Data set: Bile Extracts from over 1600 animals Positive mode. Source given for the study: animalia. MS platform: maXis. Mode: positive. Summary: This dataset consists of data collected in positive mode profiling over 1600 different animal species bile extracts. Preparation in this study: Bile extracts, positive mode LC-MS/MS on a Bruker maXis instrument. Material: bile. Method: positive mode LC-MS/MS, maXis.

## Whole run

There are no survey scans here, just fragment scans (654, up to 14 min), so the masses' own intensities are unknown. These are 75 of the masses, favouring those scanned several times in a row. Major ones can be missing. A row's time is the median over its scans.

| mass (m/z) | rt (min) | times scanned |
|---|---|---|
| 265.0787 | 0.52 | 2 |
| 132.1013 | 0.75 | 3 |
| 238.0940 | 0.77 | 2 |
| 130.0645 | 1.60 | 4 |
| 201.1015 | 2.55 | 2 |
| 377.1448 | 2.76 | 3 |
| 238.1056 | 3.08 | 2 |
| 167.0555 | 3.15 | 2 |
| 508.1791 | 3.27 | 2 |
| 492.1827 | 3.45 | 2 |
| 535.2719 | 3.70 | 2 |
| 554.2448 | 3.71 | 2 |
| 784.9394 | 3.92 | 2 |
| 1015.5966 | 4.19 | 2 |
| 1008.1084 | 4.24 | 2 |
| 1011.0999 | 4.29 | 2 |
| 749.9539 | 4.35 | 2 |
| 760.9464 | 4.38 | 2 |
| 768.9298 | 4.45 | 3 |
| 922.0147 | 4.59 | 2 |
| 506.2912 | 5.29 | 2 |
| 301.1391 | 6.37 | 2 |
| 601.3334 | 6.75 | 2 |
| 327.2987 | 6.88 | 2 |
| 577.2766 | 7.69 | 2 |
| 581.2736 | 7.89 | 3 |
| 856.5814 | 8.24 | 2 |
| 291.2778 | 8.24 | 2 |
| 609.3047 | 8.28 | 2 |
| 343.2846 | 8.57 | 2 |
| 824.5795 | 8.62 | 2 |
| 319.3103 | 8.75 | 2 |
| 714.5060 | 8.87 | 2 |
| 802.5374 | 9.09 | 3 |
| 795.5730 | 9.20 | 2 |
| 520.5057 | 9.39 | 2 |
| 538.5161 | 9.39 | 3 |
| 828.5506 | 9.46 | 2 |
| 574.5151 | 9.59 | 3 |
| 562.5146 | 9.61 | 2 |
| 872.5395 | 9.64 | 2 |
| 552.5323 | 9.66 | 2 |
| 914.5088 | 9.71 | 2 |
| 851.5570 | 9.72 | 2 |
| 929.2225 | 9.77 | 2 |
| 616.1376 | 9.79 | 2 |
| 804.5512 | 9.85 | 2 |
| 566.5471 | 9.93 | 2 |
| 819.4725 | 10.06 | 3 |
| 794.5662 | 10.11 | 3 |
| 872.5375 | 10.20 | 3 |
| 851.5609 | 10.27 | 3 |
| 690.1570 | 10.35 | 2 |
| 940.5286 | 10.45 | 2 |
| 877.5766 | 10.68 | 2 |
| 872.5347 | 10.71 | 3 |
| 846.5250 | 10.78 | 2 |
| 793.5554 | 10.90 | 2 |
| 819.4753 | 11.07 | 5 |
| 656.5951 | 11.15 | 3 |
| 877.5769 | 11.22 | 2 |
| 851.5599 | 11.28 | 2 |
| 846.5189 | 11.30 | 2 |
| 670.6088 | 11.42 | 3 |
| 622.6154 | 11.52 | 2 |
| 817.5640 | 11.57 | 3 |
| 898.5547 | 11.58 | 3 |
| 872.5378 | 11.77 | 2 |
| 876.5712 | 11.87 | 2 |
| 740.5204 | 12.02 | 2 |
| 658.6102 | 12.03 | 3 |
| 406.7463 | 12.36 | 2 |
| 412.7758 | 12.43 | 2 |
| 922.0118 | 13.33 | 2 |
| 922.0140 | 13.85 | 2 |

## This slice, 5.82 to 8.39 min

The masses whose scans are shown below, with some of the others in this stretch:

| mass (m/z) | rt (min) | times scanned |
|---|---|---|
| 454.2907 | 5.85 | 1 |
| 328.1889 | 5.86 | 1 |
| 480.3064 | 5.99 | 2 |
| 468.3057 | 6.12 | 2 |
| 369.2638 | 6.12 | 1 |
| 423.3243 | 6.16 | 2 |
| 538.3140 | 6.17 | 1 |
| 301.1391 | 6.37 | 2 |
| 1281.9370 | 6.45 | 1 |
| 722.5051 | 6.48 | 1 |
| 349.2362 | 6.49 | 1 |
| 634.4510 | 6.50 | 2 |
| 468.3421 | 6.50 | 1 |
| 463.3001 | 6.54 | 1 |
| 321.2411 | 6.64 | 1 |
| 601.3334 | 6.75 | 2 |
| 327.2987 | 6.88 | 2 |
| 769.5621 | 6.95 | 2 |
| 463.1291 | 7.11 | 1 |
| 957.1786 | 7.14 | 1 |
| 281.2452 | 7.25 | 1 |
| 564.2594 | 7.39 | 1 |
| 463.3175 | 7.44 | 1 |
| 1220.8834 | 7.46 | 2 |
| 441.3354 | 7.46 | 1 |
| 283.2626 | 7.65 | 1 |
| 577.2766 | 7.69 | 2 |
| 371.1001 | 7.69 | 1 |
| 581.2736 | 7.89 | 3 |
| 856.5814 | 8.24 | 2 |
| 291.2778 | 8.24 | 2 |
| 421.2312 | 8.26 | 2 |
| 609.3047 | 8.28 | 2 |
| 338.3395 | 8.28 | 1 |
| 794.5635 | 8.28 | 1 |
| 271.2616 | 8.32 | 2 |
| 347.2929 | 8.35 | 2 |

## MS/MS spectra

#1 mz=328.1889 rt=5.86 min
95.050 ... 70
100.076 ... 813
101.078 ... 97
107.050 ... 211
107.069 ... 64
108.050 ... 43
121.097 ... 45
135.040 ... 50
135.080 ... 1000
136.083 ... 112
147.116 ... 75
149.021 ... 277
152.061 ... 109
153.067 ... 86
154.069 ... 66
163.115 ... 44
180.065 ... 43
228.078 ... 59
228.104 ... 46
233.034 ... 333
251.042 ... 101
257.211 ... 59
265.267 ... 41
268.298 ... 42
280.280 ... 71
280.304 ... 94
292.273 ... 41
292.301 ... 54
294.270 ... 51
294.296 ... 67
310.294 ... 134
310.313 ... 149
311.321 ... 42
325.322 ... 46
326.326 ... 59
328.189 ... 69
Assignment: Tentative composition C20H26NO3+.
Assigned peaks: 100.076 = C5H10NO+; 107.050 = C7H7O+; 107.069 = C4H11O3+; 135.080 = C9H11O+; 147.116 = C11H15+; 180.065 = C9H10NO3+; 328.189 = C20H26NO3+ precursor

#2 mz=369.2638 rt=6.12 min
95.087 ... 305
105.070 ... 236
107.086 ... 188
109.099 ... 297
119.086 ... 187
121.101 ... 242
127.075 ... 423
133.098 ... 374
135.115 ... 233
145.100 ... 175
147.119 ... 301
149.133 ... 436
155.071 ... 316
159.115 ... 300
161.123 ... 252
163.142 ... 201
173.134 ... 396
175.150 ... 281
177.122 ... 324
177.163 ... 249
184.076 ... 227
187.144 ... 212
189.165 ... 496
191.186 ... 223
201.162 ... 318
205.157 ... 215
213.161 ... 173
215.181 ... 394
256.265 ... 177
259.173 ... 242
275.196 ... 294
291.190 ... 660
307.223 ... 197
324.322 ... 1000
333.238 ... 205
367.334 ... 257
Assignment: Fragments with one fitting formula: 163.142 C7H19N2O2+, 149.133 C11H17+, 121.101 C9H13+, 119.086 C9H11+, 107.086 C8H11+, 105.070 C8H9+. No formula scored well. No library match.

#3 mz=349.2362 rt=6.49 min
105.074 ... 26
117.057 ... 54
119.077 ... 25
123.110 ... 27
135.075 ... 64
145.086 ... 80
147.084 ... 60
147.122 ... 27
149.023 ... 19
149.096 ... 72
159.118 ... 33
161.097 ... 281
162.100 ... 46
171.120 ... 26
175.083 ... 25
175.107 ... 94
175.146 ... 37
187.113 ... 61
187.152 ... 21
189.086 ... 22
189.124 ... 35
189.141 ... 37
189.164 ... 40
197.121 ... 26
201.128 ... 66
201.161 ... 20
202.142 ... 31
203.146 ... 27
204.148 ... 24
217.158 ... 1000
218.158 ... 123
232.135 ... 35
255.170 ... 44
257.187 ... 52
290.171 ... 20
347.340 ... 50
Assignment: C21H33O4+; most likely C21H32O4 as [M+H]+. No structure assigned.
Assigned peaks: 145.086 = C7H13O3+; 149.096 = C10H13O+; 161.097 = C11H13O+; 189.164 = C14H21+; 201.128 = C14H17O+; 217.158 = C15H21O+; 257.187 = C18H25O+ (C3H8O3 lost)

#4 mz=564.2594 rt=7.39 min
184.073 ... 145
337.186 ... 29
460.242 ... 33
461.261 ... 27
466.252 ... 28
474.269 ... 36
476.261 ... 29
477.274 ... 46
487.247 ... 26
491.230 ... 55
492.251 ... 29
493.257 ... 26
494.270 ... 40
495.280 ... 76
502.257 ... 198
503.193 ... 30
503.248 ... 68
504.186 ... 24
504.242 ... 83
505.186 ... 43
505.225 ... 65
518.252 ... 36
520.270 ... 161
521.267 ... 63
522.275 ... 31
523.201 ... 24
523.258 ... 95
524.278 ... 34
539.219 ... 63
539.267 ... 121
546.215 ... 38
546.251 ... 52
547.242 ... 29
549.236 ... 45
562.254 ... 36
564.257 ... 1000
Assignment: Precursor loses H2O to 546.251, CO2 to 520.270, C3H9N to 505.186, C2H4O2 to 504.242. Ranked ion formulas (unconfirmed): C29H42NO8S+, score 0.50. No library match.

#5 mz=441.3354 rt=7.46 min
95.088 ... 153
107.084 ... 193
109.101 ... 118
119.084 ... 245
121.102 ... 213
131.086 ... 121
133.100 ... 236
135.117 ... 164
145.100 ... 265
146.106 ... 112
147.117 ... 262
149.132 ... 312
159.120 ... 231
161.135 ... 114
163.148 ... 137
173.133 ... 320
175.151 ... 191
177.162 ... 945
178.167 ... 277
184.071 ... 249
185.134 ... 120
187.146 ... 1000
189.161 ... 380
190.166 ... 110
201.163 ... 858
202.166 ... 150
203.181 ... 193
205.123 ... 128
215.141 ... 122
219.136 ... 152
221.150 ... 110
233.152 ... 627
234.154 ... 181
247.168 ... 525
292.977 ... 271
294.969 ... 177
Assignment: Ion formula C29H45O3+; adduct and structure open.
Assigned peaks: 107.084 = C8H11+; 109.101 = C8H13+; 121.102 = C9H13+; 131.086 = C10H11+; 133.100 = C10H13+; 135.117 = C10H15+; 145.100 = C11H13+; 147.117 = C11H15+; 149.132 = C11H17+; 163.148 = C12H19+; 173.133 = C13H17+; 177.162 = C13H21+; 201.163 = C15H21+; 205.123 = C13H17O2+; 215.141 = C15H19O+; 219.136 = C14H19O2+; 233.152 = C15H21O2+; 247.168 = C16H23O2+

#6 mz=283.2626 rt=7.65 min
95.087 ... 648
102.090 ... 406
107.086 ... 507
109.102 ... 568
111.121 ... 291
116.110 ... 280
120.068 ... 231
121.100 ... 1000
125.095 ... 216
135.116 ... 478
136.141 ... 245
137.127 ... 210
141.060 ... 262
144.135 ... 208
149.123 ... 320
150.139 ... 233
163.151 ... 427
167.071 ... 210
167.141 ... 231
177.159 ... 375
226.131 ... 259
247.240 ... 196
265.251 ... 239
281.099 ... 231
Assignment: C18H35O2+; most likely C18H34O2 as [M+H]+. No structure assigned.

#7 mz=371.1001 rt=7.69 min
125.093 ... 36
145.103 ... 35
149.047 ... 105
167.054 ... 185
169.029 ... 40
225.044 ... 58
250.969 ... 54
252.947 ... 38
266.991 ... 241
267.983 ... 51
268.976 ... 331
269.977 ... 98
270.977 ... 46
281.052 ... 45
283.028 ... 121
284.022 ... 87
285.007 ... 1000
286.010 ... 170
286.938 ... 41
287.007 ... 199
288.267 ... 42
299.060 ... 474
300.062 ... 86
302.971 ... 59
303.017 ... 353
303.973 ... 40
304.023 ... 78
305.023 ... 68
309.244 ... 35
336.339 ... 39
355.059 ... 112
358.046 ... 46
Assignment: Likely siloxane background ion.

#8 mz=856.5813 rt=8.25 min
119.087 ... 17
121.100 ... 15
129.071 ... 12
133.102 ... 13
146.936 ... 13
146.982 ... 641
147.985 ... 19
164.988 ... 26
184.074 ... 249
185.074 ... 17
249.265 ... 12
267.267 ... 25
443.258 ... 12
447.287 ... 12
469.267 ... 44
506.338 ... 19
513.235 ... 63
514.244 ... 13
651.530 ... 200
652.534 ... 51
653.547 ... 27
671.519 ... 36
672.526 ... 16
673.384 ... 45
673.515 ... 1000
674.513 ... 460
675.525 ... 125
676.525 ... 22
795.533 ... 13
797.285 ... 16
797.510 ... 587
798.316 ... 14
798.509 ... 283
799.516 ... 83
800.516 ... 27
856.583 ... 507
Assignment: Tentatively the lipid PC 40:6 (C48H84NO8P, [M+Na]+).
Assigned peaks: 146.982 = C2H5NaO4P+; 513.235 = C27H39NaO6P+; 673.384 = C36H59NaO8P+; 797.510 = C45H75NaO8P+ (C3H9N lost); 856.583 = C48H84NNaO8P+ precursor

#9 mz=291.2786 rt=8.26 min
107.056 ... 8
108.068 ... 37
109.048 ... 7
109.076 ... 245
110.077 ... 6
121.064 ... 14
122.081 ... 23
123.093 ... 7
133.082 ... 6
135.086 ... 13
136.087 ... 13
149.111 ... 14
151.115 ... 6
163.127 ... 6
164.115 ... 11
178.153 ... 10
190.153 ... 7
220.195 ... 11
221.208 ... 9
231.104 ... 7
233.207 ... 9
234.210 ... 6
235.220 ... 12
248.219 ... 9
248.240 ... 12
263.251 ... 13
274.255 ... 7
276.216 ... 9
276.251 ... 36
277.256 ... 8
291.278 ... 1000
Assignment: Tentative composition C19H35N2+. A better scan would help confirm this.
Assigned peaks: 109.076 = C6H9N2+; 291.278 = C19H35N2+ precursor

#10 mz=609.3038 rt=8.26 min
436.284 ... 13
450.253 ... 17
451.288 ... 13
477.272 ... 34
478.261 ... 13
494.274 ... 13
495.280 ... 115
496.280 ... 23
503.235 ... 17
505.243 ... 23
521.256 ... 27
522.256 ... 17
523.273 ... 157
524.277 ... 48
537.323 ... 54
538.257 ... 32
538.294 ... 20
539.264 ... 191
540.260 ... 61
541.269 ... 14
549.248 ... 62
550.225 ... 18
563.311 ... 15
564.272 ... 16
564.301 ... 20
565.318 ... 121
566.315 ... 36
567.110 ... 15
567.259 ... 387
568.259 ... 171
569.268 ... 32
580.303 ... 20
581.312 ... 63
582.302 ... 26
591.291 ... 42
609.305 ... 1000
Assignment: Precursor loses H2O to 591.291, CO to 581.312, C3H6 to 567.259, CO2 to 565.318. No formula scored well. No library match.

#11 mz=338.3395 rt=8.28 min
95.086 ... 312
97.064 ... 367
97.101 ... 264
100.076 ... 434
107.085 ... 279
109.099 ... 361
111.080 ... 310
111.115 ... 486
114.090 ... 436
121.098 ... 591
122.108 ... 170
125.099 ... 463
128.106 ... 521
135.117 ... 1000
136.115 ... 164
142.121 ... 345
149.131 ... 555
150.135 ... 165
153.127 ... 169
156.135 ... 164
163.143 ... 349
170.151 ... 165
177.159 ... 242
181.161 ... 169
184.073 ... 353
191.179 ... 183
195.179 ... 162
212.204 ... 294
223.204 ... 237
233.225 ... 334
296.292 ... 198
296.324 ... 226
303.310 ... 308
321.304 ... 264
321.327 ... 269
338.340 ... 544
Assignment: Precursor loses C3H6 to 296.292. Fragments with one fitting formula: 135.117 C10H15+, 111.115 C8H15+, 100.076 C5H10NO+, 97.101 C7H13+, 95.086 C7H11+. No formula scored well. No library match.

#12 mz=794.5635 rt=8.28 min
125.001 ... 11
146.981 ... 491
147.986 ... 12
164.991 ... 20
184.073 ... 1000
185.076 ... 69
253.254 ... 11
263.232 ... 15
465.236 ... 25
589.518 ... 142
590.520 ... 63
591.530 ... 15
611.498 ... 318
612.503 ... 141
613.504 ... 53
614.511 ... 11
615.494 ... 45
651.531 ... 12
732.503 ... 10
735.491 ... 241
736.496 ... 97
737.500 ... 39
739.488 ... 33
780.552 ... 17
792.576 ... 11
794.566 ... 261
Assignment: C45H81NO8P+; most likely C45H80NO8P as [M+H]+. No structure assigned. Likely class: Glycerophospholipids. A better scan would help confirm this.
Assigned peaks: 589.518 = C38H69O4+; 615.494 = C39H67O5+; 735.491 = C42H72O8P+ (C3H9N lost); 794.566 = C45H81NO8P+ precursor

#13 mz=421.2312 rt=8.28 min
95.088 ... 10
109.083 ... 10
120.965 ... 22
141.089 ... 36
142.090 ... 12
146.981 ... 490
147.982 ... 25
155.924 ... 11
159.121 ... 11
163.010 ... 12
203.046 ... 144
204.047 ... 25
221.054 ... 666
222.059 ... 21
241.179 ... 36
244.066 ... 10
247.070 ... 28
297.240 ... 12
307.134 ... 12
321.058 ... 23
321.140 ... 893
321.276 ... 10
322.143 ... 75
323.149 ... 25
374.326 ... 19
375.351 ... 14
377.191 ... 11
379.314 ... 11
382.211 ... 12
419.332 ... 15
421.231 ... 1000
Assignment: C18H39NaO7P+; most likely C18H39O7P as [M+Na]+. No structure assigned. Likely class: Organic phosphoric acids and derivatives.
Assigned peaks: 146.981 = C2H5NaO4P+; 221.054 = C6H15NaO5P+; 241.179 = C14H25O3+; 421.231 = C18H39NaO7P+ precursor
Candidates for C18H39O7P [M+Na]+, with the chance of each: Tri(butoxyethyl)phosphate, CCCCOCCOP(=O)(OCCOCCCC)OCCOCCCC (0.17); none of these (0.83)

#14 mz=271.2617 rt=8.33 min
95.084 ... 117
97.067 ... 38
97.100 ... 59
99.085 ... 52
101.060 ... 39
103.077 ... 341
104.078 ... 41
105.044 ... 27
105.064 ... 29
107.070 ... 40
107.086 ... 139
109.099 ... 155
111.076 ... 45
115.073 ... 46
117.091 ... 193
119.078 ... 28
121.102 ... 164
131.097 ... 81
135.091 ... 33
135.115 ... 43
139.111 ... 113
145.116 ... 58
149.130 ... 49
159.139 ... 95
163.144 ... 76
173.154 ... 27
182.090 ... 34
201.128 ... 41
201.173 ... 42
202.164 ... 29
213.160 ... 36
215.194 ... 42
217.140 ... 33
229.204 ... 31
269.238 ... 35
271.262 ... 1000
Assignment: Ion formula C17H35O2+; adduct and structure open.

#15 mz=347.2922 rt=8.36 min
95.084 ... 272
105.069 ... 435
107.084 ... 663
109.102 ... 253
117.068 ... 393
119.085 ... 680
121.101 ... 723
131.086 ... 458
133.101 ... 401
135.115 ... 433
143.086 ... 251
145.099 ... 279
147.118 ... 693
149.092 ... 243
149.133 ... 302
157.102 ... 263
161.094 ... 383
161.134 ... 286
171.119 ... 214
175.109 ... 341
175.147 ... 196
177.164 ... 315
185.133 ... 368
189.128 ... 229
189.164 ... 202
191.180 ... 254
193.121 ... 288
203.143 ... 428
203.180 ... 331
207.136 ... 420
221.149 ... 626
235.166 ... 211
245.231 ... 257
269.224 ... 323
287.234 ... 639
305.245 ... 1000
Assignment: Tentatively the lipid FA 20:4 ester of isopropanol (C23H38O2, [M+H]+).
Assigned peaks: 95.084 = C7H11+; 105.069 = C8H9+; 107.084 = C8H11+; 109.102 = C8H13+; 119.085 = C9H11+; 121.101 = C9H13+; 131.086 = C10H11+; 133.101 = C10H13+; 135.115 = C10H15+; 143.086 = C11H11+; 147.118 = C11H15+; 149.133 = C11H17+; 161.094 = C11H13O+; 175.147 = C13H19+; 177.164 = C13H21+; 185.133 = C14H17+; 189.128 = C13H17O+; 189.164 = C14H21+; 191.180 = C14H23+; 193.121 = C12H17O2+; 203.143 = C14H19O+; 203.180 = C15H23+; 269.224 = C20H29+; 287.234 = C20H31O+ (C3H8O lost); 305.245 = C20H33O2+ (C3H6 lost)

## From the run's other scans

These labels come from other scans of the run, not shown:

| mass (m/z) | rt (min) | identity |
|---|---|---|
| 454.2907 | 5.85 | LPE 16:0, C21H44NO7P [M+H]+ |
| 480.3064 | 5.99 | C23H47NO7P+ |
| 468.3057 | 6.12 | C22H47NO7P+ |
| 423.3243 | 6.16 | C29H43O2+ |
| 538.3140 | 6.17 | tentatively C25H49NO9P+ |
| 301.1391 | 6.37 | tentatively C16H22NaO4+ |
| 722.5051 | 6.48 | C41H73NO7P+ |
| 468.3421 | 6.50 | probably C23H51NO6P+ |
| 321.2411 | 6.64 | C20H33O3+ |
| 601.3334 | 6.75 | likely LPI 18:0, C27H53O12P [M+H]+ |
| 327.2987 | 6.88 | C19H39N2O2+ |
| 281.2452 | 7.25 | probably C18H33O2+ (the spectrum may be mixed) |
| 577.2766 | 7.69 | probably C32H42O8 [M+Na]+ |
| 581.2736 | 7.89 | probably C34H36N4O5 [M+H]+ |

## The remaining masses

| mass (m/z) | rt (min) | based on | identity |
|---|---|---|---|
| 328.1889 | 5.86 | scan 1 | tentatively C20H26NO3+ |
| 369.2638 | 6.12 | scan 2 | not assigned |
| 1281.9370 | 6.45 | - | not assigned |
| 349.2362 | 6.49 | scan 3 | probably C21H32O4 [M+H]+ |
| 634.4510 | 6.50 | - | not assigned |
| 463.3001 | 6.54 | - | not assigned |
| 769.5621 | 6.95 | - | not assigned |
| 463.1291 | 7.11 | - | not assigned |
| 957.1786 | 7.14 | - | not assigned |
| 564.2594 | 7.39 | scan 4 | not assigned |
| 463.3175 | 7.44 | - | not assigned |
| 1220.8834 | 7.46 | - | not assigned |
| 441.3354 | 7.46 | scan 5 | C29H45O3+ |
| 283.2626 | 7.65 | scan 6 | probably C18H34O2 [M+H]+ |
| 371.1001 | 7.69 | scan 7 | probably a siloxane background ion |
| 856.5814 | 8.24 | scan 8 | tentatively PC 40:6, C48H84NO8P [M+Na]+ |
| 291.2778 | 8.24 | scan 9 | tentatively C19H35N2+ |
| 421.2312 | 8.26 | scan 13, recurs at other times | probably C18H39O7P [M+Na]+ (perhaps background, or a peak's tail) |
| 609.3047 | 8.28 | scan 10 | not assigned |
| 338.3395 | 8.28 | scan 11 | not assigned |
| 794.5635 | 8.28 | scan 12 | probably C45H80NO8P [M+H]+ |
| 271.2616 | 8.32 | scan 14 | probably C17H35O2+ |
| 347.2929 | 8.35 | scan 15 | tentatively FA 20:4 ester of isopropanol, C23H38O2 [M+H]+ |